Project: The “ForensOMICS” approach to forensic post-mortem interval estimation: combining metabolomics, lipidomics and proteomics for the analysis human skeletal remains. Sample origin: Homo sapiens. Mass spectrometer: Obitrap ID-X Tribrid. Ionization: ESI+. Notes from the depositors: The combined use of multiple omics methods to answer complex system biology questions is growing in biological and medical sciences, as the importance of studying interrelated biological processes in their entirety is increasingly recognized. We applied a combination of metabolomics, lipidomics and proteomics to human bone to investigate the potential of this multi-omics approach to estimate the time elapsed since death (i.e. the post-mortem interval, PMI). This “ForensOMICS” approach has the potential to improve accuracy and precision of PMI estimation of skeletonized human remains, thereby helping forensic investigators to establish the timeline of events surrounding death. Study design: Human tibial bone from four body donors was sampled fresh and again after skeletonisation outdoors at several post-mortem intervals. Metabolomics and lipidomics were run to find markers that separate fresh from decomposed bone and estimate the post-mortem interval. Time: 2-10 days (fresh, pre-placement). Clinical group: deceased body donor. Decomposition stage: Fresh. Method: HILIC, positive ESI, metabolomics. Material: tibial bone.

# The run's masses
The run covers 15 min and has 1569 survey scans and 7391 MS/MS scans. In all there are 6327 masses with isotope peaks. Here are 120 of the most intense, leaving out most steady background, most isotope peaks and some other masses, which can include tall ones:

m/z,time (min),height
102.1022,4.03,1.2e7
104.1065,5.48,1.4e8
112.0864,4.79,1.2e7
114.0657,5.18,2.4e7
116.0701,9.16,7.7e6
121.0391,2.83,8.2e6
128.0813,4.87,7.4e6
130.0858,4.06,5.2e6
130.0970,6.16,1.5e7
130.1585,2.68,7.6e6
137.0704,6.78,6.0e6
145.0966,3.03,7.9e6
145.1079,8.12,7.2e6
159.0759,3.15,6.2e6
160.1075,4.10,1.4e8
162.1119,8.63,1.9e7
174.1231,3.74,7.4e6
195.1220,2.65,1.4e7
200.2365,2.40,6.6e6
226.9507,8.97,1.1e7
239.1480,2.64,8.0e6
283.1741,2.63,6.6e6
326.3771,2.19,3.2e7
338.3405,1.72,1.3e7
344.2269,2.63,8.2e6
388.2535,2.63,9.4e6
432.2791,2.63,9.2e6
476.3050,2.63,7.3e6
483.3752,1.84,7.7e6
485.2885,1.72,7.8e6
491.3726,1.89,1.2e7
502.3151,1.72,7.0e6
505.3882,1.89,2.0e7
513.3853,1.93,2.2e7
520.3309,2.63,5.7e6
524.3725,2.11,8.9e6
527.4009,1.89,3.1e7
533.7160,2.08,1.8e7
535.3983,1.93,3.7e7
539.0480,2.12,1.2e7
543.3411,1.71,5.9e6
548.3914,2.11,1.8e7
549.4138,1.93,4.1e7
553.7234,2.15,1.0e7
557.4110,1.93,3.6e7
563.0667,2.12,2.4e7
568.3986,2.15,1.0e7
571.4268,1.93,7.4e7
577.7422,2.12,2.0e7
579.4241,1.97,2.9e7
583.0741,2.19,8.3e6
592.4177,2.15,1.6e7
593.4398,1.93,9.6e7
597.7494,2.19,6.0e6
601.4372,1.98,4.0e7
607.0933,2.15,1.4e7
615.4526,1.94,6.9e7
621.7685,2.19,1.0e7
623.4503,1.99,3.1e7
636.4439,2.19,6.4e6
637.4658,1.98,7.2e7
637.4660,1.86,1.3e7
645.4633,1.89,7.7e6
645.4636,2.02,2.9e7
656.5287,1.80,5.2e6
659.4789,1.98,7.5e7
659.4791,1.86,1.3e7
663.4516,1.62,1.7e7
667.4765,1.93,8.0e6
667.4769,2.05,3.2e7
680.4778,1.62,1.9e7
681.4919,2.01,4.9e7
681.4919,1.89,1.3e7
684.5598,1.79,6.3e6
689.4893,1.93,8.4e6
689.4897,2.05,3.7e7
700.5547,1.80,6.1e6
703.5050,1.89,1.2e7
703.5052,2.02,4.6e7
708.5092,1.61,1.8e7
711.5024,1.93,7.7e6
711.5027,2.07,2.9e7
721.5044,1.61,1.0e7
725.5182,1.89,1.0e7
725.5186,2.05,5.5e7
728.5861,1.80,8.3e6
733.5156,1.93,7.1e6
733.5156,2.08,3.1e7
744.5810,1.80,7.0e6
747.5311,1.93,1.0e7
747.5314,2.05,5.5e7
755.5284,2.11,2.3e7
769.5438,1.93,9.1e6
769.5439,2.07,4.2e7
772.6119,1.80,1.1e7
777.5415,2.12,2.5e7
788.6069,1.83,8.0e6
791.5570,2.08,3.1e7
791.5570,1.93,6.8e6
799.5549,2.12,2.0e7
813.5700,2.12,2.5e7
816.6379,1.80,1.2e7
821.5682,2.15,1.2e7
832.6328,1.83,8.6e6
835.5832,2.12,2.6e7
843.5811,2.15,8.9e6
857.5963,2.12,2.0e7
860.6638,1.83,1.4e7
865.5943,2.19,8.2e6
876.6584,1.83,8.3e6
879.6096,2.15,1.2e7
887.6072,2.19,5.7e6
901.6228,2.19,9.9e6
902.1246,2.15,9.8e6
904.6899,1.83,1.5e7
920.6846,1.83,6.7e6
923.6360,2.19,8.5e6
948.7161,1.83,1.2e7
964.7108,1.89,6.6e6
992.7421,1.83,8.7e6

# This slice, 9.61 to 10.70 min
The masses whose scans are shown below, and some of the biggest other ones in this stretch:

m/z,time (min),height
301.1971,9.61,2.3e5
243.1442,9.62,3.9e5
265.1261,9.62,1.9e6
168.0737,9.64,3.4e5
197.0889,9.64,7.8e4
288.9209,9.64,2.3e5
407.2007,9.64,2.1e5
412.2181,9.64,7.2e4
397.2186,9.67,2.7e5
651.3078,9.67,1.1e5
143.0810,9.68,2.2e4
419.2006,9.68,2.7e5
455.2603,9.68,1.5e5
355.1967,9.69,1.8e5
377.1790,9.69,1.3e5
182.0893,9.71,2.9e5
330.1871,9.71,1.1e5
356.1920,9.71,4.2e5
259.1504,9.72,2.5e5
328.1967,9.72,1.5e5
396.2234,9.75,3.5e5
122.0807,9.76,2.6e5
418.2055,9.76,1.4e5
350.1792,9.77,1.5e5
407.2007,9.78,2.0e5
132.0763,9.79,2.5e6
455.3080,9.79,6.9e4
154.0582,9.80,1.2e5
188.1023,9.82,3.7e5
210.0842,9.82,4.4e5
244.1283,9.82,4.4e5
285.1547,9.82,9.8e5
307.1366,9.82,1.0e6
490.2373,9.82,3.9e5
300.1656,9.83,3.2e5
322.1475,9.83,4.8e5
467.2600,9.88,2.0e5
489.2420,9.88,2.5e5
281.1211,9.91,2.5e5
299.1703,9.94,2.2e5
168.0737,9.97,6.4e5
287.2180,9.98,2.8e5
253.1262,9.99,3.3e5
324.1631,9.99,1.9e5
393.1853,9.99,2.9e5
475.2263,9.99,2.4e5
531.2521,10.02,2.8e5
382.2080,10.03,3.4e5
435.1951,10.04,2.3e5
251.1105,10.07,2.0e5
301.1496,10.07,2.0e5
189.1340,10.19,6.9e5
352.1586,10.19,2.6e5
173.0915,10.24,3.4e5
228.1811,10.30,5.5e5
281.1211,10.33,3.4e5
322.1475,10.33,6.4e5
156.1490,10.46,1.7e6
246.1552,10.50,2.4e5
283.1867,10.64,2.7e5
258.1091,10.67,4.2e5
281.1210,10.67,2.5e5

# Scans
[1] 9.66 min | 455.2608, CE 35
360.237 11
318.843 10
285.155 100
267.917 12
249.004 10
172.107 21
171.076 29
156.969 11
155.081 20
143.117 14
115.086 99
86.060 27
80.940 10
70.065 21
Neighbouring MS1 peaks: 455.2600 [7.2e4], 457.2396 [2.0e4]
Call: Best ion formula, uncertain: C20H35N6O6+.
Peak assignments:
285.155: C12H21N4O4+
172.107: C7H14N3O2+
171.076: C7H11N2O3+
155.081: C7H11N2O2+
143.117: C7H15N2O+
115.086: C5H11N2O+
86.060: C4H8NO+
70.065: C4H8N+

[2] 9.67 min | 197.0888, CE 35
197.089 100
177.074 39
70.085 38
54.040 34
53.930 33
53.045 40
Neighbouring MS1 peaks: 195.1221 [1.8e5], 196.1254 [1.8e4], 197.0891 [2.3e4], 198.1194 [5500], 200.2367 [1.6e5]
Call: The ion is C7H14N2NaO3+. This ion alone may not settle the call. Some main peaks are unassigned, so the spectrum may be mixed.

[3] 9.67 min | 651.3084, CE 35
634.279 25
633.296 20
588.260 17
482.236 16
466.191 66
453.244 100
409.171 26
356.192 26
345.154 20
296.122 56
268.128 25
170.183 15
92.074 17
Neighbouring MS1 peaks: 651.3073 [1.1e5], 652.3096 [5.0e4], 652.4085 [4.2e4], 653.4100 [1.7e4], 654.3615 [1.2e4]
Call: Precursor loses H2O to 633.296. Ranked ion formulas (unconfirmed): C36H45ClFN4O4+ 0.50. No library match.

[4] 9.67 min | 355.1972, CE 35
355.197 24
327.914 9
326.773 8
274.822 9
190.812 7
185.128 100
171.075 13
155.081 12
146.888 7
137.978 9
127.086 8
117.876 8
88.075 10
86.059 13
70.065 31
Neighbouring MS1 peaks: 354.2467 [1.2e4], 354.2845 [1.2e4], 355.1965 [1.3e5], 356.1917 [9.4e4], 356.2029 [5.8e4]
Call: Formula: undetermined. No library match.

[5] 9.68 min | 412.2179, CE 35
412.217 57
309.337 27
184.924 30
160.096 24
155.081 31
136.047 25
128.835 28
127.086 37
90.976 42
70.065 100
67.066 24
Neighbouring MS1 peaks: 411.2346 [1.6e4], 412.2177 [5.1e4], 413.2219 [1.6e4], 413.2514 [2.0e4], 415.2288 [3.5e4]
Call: Ion C18H30N5O6+, likely [M+H]+ of C18H29N5O6; structure open. This scan alone may not settle the call.
Chance of each structure for C18H29N5O6 [M+H]+:
CC(NC(=O)C1CCCN1C(=O)CNC(=O)C(C)NC(=O)C1CCCN1)C(=O)O (in silico) 0.10
other 0.90
Peak assignments:
412.217: C18H30N5O6+ (precursor)
160.096: C7H14NO3+
155.081: C7H11N2O2+
127.086: C6H11N2O+
70.065: C4H8N+

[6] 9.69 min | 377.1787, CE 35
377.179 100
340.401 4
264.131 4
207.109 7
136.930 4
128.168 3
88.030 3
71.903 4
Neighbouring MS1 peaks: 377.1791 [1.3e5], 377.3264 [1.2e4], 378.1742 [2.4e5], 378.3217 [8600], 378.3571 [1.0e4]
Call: The ion is C16H26N4NaO5+. This ion alone may not settle the call.

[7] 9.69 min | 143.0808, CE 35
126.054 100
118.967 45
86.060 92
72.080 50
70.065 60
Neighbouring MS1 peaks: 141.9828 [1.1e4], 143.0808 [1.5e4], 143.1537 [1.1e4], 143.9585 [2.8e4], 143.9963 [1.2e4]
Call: The ion is C6H11N2O2+.
Peak assignments:
126.054: C6H8NO2+
86.060: C4H8NO+
72.080: C4H10N+
70.065: C4H8N+

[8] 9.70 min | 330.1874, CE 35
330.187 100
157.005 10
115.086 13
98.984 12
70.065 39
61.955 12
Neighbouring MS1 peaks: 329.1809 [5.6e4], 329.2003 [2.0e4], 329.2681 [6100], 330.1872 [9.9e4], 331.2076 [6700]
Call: Ion C12H24N7O4+, likely [M+H]+ of C12H23N7O4; structure open. This scan alone may not settle the call.
Peak assignments:
330.187: C12H24N7O4+ (precursor)
115.086: C5H11N2O+
70.065: C4H8N+

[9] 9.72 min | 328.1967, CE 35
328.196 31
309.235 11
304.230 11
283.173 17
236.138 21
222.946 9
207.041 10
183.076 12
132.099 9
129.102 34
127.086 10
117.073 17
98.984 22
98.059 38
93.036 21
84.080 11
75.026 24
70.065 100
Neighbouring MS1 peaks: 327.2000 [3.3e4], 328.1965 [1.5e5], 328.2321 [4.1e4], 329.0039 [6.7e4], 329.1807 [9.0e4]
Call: Ion C14H26N5O4+, likely [M+H]+ of C14H25N5O4; structure open.
Chance of each structure for C14H25N5O4 [M+H]+:
NCCCCC(NC(=O)C1CCCN1C=O)C(=O)NCC(N)=O (in silico) 0.22
other 0.78
Peak assignments:
328.196: C14H26N5O4+ (precursor)
236.138: C12H18N3O2+
183.076: C8H11N2O3+
129.102: C6H13N2O+
127.086: C6H11N2O+
98.059: C5H8NO+
84.080: C5H10N+
70.065: C4H8N+

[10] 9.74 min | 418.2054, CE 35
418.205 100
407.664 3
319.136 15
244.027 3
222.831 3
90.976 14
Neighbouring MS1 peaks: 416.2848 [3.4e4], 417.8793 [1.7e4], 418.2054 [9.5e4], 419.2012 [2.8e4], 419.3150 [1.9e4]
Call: The ion is C18H29N5NaO5+. This ion alone may not settle the call.

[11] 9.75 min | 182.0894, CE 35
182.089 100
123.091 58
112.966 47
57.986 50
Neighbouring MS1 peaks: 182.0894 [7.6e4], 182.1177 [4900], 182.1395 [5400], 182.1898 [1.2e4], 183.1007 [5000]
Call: Best ion formula, uncertain: C6H13N3NaO2+. This ion alone may not settle the call.

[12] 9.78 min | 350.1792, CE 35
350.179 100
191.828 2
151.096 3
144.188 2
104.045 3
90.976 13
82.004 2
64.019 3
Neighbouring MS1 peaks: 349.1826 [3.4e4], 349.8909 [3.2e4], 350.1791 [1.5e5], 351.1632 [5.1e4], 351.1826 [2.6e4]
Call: Best ion formula, uncertain: C14H25N5NaO4+. This ion alone may not settle the call.

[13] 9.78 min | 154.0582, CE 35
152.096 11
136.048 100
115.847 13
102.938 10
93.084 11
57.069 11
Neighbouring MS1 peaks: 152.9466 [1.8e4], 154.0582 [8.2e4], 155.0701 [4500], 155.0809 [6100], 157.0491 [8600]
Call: [M+Na]+ of C4H9N3O2; best candidate, uncertain: Creatine, CN(CC(=O)O)C(=N)N. Likely class: Carboxylic acids and derivatives.
Chance of each structure for C4H9N3O2 [M+Na]+:
Creatine, CN(CC(=O)O)C(=N)N 0.61
other 0.39
Peak assignments:
136.048: C4H7N3NaO+

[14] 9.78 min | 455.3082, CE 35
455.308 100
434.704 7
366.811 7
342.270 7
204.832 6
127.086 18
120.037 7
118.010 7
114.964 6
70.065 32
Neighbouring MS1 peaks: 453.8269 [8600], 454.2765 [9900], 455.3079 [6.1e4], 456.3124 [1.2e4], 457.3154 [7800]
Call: Formula: undetermined. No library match.

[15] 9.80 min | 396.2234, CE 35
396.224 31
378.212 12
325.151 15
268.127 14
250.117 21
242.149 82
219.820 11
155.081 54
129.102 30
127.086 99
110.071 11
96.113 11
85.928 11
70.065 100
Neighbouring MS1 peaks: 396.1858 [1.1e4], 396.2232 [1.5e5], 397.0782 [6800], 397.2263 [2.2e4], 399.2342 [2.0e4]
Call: Ion C18H30N5O5+, likely [M+H]+ of C18H29N5O5; structure open.
Chance of each structure for C18H29N5O5 [M+H]+:
NCC(=O)N1CCCC1C(=O)N1CC(O)CC1C(=O)NCC(=O)N1CCCC1 (in silico) 0.15
other 0.85
Peak assignments:
396.224: C18H30N5O5+ (precursor)
378.212: C18H28N5O4+
268.127: C12H18N3O4+
250.117: C12H16N3O3+
242.149: C11H20N3O3+
155.081: C7H11N2O2+
129.102: C6H13N2O+
127.086: C6H11N2O+
110.071: C5H8N3+
70.065: C4H8N+

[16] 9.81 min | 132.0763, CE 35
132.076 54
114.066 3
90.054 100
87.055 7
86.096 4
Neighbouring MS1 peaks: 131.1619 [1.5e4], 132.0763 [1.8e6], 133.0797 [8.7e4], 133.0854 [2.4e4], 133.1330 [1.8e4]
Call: Elutes with scan 13, and together they fit one molecule, C4H9N3O2, as [M+Na]+ there and [M+H]+ here. Putatively Creatine (C4H9N3O2, [M+H]+): CN(CC(=O)O)C(=N)N.
Peak assignments:
132.076: C4H10N3O2+ (precursor)
114.066: C4H8N3O+
90.054: C3H8NO2+
87.055: C3H7N2O+

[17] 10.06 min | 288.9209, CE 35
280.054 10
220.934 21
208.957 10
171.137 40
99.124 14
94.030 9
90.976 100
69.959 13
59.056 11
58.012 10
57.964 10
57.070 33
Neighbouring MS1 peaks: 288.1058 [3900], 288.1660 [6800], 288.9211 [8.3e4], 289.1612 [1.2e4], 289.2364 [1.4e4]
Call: Formula: undetermined. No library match.

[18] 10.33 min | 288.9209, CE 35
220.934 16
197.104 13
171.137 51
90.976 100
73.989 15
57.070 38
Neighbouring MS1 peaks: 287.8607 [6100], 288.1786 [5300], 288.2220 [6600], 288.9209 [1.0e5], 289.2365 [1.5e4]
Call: Formula: undetermined. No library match.

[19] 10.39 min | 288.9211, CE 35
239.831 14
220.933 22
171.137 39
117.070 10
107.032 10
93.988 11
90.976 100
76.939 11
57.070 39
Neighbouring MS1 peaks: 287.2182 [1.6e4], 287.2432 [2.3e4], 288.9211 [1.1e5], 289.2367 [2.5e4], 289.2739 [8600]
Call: Formula: undetermined. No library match.

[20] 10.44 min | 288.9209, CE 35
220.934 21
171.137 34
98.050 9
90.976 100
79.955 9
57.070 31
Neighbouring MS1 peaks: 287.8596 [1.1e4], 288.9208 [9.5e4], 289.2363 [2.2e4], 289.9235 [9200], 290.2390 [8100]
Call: Formula: undetermined. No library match.

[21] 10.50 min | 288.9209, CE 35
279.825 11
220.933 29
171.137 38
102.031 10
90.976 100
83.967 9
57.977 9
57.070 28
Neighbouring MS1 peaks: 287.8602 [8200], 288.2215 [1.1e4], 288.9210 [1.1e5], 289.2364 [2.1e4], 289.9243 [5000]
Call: Formula: undetermined. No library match.

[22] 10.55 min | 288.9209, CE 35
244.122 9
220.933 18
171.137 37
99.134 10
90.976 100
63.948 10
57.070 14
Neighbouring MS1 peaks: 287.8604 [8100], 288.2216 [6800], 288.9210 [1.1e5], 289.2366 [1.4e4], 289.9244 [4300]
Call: Formula: undetermined. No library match.

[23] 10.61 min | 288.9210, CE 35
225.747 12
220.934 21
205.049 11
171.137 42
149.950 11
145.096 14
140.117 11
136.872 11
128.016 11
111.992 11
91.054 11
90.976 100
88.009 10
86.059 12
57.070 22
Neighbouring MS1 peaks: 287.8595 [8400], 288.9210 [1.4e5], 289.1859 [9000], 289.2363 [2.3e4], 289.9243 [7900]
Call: Formula: undetermined. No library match.

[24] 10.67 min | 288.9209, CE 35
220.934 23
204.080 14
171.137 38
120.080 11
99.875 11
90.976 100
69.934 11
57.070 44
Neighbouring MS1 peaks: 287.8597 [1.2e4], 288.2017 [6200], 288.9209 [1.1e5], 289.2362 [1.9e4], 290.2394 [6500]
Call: Formula: undetermined. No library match.

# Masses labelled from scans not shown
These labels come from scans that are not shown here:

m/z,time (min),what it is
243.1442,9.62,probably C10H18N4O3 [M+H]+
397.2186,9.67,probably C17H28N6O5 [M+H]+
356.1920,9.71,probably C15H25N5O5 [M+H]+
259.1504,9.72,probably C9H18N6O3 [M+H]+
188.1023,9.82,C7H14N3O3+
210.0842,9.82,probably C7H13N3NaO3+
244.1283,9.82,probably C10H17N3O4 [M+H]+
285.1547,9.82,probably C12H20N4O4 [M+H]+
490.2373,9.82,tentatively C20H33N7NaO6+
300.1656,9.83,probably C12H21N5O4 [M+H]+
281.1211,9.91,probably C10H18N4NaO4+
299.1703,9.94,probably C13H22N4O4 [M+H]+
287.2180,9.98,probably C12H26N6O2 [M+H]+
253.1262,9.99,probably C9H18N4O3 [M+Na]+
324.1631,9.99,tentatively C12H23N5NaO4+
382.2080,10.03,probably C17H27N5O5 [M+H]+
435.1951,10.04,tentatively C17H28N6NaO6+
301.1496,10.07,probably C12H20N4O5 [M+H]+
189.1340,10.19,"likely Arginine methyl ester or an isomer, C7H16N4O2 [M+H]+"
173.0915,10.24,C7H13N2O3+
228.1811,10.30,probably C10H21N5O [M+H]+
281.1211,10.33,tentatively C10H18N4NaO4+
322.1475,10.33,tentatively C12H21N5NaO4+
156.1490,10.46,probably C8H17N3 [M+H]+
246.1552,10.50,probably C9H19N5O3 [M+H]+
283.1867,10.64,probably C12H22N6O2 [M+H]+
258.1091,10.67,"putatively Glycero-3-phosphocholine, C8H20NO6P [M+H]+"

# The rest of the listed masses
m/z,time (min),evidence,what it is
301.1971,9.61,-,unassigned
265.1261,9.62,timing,probably [M+Na]+ of the molecule that gives 243.1442 (C10H18N4O3)
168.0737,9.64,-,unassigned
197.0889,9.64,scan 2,probably C7H14N2NaO3+ (the spectrum may be mixed)
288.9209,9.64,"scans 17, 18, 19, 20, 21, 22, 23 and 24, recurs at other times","unassigned (perhaps background, or a peak's tail)"
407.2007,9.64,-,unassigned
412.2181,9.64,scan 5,probably C18H29N5O6 [M+H]+
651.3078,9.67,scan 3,unassigned
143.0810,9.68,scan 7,C6H11N2O2+
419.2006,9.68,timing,probably [M+Na]+ of the molecule that gives 397.2186 (C17H28N6O5)
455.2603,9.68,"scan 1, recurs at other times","tentatively C20H35N6O6+ (perhaps background, or a peak's tail)"
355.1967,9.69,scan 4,unassigned
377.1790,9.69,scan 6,probably C16H26N4NaO5+
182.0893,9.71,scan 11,tentatively C6H13N3NaO2+
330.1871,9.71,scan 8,probably C12H23N7O4 [M+H]+
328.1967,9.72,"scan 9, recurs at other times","probably C14H25N5O4 [M+H]+ (perhaps background, or a peak's tail)"
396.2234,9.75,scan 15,probably C18H29N5O5 [M+H]+
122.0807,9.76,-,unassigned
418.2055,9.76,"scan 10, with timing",probably [M+Na]+ of the molecule that gives 396.2234 (C18H29N5O5)
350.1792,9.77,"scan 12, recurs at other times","tentatively C14H25N5NaO4+ (perhaps background, or a peak's tail)"
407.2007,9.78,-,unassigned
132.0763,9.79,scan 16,"putatively Creatine, C4H9N3O2 [M+H]+"
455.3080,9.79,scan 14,unassigned
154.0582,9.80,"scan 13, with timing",probably [M+Na]+ of the molecule that gives 132.0763 (putatively Creatine)
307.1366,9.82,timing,probably [M+Na]+ of the molecule that gives 285.1547 (C12H20N4O4)
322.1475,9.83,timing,probably [M+Na]+ of the molecule that gives 300.1656 (C12H21N5O4)
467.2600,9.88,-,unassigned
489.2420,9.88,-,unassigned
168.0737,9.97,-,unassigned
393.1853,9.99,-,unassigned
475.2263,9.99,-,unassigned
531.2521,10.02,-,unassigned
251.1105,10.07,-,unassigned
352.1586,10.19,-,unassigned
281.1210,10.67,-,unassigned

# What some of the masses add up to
- At 9.62 min, 2 masses probably come from one molecule, C10H18N4O3: 243.1442 [M+H]+ and 265.1261 [M+Na]+.
- At 9.67 min, 2 masses probably come from one molecule, C17H28N6O5: 397.2186 [M+H]+ and 419.2006 [M+Na]+.
- At 9.75 min, 2 masses probably come from one molecule, C18H29N5O5: 396.2234 [M+H]+ and 418.2055 [M+Na]+.
- At 9.79 min, 2 masses probably come from one molecule, putatively Creatine (C4H9N3O2): 132.0763 [M+H]+ and 154.0582 [M+Na]+.
- At 9.82 min, 2 masses probably come from one molecule, C12H20N4O4: 285.1547 [M+H]+ and 307.1366 [M+Na]+.
- At 9.83 min, 2 masses probably come from one molecule, C12H21N5O4: 300.1656 [M+H]+ and 322.1475 [M+Na]+.